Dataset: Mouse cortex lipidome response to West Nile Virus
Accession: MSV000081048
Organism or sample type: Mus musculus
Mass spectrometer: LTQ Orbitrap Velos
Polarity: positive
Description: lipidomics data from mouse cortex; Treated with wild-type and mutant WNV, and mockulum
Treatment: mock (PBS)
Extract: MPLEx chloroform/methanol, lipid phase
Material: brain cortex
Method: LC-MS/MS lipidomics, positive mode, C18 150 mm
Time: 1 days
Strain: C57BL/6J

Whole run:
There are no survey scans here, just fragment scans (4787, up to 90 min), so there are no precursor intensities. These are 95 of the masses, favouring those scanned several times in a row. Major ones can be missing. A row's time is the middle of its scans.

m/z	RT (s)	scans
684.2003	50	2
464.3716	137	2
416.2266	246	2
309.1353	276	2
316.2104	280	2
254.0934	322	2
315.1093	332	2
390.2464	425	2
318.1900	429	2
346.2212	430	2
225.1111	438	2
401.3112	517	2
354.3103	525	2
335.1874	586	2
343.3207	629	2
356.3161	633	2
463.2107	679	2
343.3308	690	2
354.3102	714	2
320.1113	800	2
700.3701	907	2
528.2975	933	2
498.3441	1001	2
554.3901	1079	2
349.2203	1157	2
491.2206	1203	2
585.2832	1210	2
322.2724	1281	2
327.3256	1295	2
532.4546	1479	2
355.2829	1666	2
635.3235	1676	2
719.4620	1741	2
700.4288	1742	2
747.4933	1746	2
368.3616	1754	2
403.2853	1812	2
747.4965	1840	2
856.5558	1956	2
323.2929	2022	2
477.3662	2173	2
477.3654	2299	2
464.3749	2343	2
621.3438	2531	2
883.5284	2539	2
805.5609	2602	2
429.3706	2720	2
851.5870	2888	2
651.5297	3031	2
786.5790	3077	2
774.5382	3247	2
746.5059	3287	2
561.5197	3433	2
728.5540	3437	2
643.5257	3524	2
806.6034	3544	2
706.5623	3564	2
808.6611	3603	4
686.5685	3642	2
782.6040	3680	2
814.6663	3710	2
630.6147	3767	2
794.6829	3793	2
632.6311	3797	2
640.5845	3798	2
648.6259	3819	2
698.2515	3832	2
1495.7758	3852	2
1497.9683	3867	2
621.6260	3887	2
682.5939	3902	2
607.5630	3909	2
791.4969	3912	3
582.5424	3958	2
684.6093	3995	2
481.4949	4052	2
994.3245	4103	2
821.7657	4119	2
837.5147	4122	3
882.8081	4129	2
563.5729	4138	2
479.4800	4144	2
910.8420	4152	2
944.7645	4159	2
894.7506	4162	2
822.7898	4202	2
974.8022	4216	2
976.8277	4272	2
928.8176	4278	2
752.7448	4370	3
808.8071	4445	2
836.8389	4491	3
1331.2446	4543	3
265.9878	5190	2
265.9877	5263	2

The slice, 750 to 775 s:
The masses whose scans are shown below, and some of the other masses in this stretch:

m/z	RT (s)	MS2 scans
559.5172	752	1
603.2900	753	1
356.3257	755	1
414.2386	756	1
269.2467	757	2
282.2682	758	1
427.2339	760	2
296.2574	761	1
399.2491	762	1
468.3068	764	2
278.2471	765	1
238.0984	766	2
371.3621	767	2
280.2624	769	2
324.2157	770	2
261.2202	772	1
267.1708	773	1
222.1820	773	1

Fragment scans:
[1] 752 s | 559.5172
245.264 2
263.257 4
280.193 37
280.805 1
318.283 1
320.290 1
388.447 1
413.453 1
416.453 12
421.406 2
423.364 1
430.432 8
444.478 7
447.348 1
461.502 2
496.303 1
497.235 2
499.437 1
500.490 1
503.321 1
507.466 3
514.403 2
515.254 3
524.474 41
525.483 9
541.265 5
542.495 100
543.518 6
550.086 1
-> Tentative composition C36H67N2O2+.

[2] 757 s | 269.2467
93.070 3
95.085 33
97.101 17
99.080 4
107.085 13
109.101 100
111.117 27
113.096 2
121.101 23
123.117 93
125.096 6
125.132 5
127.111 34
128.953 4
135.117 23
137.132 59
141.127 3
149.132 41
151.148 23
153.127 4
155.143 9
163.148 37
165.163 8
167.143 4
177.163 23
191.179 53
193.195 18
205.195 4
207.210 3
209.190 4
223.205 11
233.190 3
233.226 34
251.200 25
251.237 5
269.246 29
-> Likely formula C17H32O2 ([M+H]+, ion C17H33O2+).
Peaks:
- 269.246 C17H33O2+ (precursor)
- 251.237 C17H31O+ (loss of H2O)
- 233.226 C17H29+ (loss of 2 H2O)
- 223.205 C15H27O+ (loss of C2H6O)
- 209.190 C14H25O+ (loss of C3H8O)
- 205.195 C15H25+
- 193.195 C14H25+ (loss of C3H8O2)
- 191.179 C14H23+
- 167.143 C11H19O+ (loss of C6H14O)
- 165.163 C12H21+ (loss of C5H12O2)
- 155.143 C10H19O+ (loss of C7H14O)
- 151.148 C11H19+ (loss of C6H14O2)
- 137.132 C10H17+ (loss of C7H16O2)
- 135.117 C10H15+
- 127.111 C8H15O+ (loss of C9H18O)
- 125.132 C9H17+ (loss of C8H16O2)
- 125.096 C8H13O+ (loss of C9H20O)
- 123.117 C9H15+ (loss of C8H18O2)
- 121.101 C9H13+
- 111.117 C8H15+ (loss of C9H18O2)
- 109.101 C8H13+ (loss of C9H20O2)
- 107.085 C8H11+
- 97.101 C7H13+ (loss of C10H20O2)
- 95.085 C7H11+ (loss of C10H22O2)

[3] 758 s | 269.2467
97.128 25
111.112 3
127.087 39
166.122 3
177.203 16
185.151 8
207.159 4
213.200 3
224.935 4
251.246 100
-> Ion formula C17H33O2+; adduct and structure open. This scan alone may not settle the call. Some main peaks are unassigned, so the spectrum may be mixed.

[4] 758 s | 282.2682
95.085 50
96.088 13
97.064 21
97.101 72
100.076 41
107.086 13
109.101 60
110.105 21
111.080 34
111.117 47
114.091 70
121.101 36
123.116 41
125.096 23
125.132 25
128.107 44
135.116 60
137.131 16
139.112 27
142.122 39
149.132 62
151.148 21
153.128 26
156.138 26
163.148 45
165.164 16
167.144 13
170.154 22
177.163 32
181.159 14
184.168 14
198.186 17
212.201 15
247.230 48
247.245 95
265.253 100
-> Unknown.

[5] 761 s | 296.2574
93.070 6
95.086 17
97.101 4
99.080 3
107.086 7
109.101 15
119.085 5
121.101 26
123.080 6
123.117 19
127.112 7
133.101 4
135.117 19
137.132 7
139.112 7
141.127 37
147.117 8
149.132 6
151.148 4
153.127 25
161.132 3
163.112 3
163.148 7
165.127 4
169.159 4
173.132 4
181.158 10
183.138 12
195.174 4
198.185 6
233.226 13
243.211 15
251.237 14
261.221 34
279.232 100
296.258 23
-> Ion formula C18H34NO2+; adduct and structure open.
Peaks:
- 296.258 C18H34NO2+ (precursor)
- 279.232 C18H31O2+ (loss of NH3)
- 261.221 C18H29O+ (loss of H2O + NH3)
- 251.237 C17H31O+ (loss of CH3NO)
- 243.211 C18H27+ (loss of 2 H2O + NH3)
- 233.226 C17H29+ (loss of CH5NO2)
- 198.185 C12H24NO+ (loss of C6H10O)
- 183.138 C11H19O2+ (loss of C7H15N)
- 181.158 C12H21O+ (loss of C6H13NO)
- 163.148 C12H19+ (loss of C6H15NO2)
- 153.127 C10H17O+ (loss of C8H17NO)
- 151.148 C11H19+ (loss of C7H15NO2)
- 149.132 C11H17+ (loss of C7H17NO2)
- 147.117 C11H15+
- 141.127 C9H17O+ (loss of C9H17NO)
- 139.112 C9H15O+ (loss of C9H19NO)
- 137.132 C10H17+ (loss of C8H17NO2)
- 135.117 C10H15+ (loss of C8H19NO2)
- 127.112 C8H15O+ (loss of C10H19NO)
- 123.117 C9H15+ (loss of C9H19NO2)
- 123.080 C8H11O+ (loss of C10H23NO)
- 121.101 C9H13+ (loss of C9H21NO2)
- 119.085 C9H11+
- 109.101 C8H13+ (loss of C10H21NO2)
- 107.086 C8H11+ (loss of C10H23NO2)
- 95.086 C7H11+
- 93.070 C7H9+

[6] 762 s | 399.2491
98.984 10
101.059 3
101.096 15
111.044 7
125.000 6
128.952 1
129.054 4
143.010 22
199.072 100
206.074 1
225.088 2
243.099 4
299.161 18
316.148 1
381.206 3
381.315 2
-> Level 3: C18H39O7P | [M+H]+ | Tri(butoxyethyl)phosphate or isomer | CCCCOCCOP(=O)(OCCOCCCC)OCCOCCCC. Belongs to Organic acids and derivatives > Organic phosphoric acids and derivatives.
Peaks:
- 299.161 C12H28O6P+ (loss of C6H12O)
- 243.099 C8H20O6P+ (loss of C10H20O)
- 225.088 C8H18O5P+ (loss of C10H22O2)
- 199.072 C6H16O5P+
- 143.010 C2H8O5P+
- 125.000 C2H6O4P+

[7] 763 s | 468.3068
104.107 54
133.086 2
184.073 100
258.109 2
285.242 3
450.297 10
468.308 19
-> lysophosphatidylcholine; LPC 14:0; C22H46NO7P; [M+H]+. The spectrum gives chain length, not branching or attachment site.
Peaks:
- 468.308 C22H47NO7P+ (precursor)
- 450.297 C22H45NO6P+ (loss of H2O)
- 184.073 C5H15NO4P+
- 104.107 C5H14NO+

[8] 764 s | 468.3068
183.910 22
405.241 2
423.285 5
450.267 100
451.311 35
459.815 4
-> Ion formula C22H47NO7P+; adduct and structure open. This scan alone may not settle the call. Some main peaks are unassigned, so the spectrum may be mixed.

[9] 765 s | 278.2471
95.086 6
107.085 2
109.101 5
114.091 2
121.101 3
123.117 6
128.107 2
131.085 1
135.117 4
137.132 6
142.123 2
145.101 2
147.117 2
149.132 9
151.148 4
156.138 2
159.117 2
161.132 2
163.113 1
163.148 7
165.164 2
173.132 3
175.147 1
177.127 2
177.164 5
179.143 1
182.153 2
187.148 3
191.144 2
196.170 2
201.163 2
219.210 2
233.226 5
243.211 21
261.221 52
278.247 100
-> Ion formula C18H32NO+; adduct and structure open.
Peaks:
- 278.247 C18H32NO+ (precursor)
- 261.221 C18H29O+ (loss of NH3)
- 243.211 C18H27+ (loss of H2O + NH3)
- 233.226 C17H29+ (loss of CH3NO)
- 219.210 C16H27+ (loss of C2H5NO)
- 191.144 C13H19O+ (loss of C5H13N)
- 177.164 C13H21+ (loss of C5H11NO)
- 163.148 C12H19+ (loss of C6H13NO)
- 151.148 C11H19+ (loss of C7H13NO)
- 149.132 C11H17+ (loss of C7H15NO)
- 137.132 C10H17+ (loss of C8H15NO)
- 135.117 C10H15+ (loss of C8H17NO)
- 123.117 C9H15+ (loss of C9H17NO)
- 121.101 C9H13+ (loss of C9H19NO)
- 109.101 C8H13+ (loss of C10H19NO)
- 107.085 C8H11+ (loss of C10H21NO)
- 95.086 C7H11+ (loss of C11H21NO)

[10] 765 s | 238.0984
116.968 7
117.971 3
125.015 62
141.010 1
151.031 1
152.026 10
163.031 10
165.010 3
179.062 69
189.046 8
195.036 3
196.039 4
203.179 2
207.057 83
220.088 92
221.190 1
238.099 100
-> C13H16ClNO, seen as [M+H]+. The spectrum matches Ketamine, CNC1(c2ccccc2Cl)CCCCC1=O (MSI level 2). Belongs to Benzenoids / Benzene and substituted derivatives.
Peaks:
- 238.099 C13H17ClNO+ (precursor)
- 220.088 C13H15ClN+ (loss of H2O)
- 207.057 C12H12ClO+ (loss of CH5N)
- 189.046 C12H10Cl+
- 179.062 C11H12Cl+ (loss of C2H5NO)
- 163.031 C10H8Cl+ (loss of C3H9NO)
- 152.026 C8H7ClN+ (loss of C5H10O)
- 125.015 C7H6Cl+ chlorobenzyl

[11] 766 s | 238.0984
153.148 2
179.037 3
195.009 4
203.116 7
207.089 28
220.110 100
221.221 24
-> Ion formula C13H17ClNO+; adduct and structure open. This scan alone may not settle the call. Some main peaks are unassigned, so the spectrum may be mixed.

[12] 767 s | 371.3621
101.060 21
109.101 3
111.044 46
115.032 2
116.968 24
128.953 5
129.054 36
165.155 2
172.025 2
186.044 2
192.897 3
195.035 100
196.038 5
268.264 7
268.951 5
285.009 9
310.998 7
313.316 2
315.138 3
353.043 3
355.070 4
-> Tentative composition C22H47N2O2+. This scan alone may not settle the call. Some main peaks are unassigned, so the spectrum may be mixed.

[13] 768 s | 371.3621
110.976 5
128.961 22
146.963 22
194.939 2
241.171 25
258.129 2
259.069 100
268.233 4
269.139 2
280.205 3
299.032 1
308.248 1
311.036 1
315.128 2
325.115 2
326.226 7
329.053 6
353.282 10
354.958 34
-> Tentative composition C22H47N2O2+. This scan alone may not settle the call. Some main peaks are unassigned, so the spectrum may be mixed.

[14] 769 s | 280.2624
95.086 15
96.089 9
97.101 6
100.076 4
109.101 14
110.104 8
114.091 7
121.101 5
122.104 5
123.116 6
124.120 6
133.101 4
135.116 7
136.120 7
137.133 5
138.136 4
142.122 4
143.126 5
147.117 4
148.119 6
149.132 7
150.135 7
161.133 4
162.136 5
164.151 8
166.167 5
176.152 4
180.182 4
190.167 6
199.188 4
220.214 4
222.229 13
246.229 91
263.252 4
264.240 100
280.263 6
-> Ion formula C18H34NO+; adduct and structure open. This scan alone may not settle the call. Some main peaks are unassigned, so the spectrum may be mixed.

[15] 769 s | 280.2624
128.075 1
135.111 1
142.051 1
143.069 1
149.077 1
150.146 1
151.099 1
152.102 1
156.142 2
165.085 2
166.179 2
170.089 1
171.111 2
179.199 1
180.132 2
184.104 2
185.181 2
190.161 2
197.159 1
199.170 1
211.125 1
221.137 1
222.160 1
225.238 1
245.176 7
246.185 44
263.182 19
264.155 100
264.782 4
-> Ion formula C18H34NO+; adduct and structure open. This scan alone may not settle the call. Some main peaks are unassigned, so the spectrum may be mixed.

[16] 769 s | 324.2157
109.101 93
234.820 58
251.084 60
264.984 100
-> Tentative composition C18H30NO4+.

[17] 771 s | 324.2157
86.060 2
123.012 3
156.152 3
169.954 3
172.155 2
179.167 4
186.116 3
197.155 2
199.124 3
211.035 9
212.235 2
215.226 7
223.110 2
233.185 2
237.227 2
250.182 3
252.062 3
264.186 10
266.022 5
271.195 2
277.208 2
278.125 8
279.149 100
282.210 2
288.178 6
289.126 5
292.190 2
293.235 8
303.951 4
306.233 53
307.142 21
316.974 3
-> Tentative composition C18H30NO4+. This scan alone may not settle the call.

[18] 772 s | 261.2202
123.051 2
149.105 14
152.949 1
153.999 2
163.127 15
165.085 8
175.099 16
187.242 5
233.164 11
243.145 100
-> Ion formula C18H29O+; adduct and structure open. This scan alone may not settle the call. Some main peaks are unassigned, so the spectrum may be mixed.

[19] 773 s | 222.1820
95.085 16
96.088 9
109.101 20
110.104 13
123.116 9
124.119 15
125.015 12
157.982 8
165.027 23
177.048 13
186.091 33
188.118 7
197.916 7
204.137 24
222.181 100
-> Unassigned.

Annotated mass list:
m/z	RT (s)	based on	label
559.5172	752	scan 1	tentatively C36H67N2O2+
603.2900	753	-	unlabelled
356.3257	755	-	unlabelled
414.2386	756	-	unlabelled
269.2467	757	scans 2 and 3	probably C17H32O2 [M+H]+
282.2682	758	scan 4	unlabelled
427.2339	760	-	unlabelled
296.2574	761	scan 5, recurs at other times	C18H34NO2+ (perhaps background, or a peak's tail)
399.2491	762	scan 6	tentatively Tri(butoxyethyl)phosphate or an isomer, C18H39O7P [M+H]+, usually a lab contaminant
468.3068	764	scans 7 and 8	LPC 14:0, C22H46NO7P [M+H]+
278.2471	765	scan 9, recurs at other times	C18H32NO+ (perhaps background, or a peak's tail)
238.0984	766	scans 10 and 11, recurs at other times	putatively Ketamine, C13H16ClNO [M+H]+ (perhaps background, or a peak's tail)
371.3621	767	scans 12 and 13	tentatively C22H47N2O2+ (the spectrum may be mixed)
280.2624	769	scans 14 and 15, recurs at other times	probably C18H34NO+ (the spectrum may be mixed) (perhaps background, or a peak's tail)
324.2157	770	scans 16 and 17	tentatively C18H30NO4+
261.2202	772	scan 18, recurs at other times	probably C18H29O+ (the spectrum may be mixed) (perhaps background, or a peak's tail)
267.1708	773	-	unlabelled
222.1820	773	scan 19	unlabelled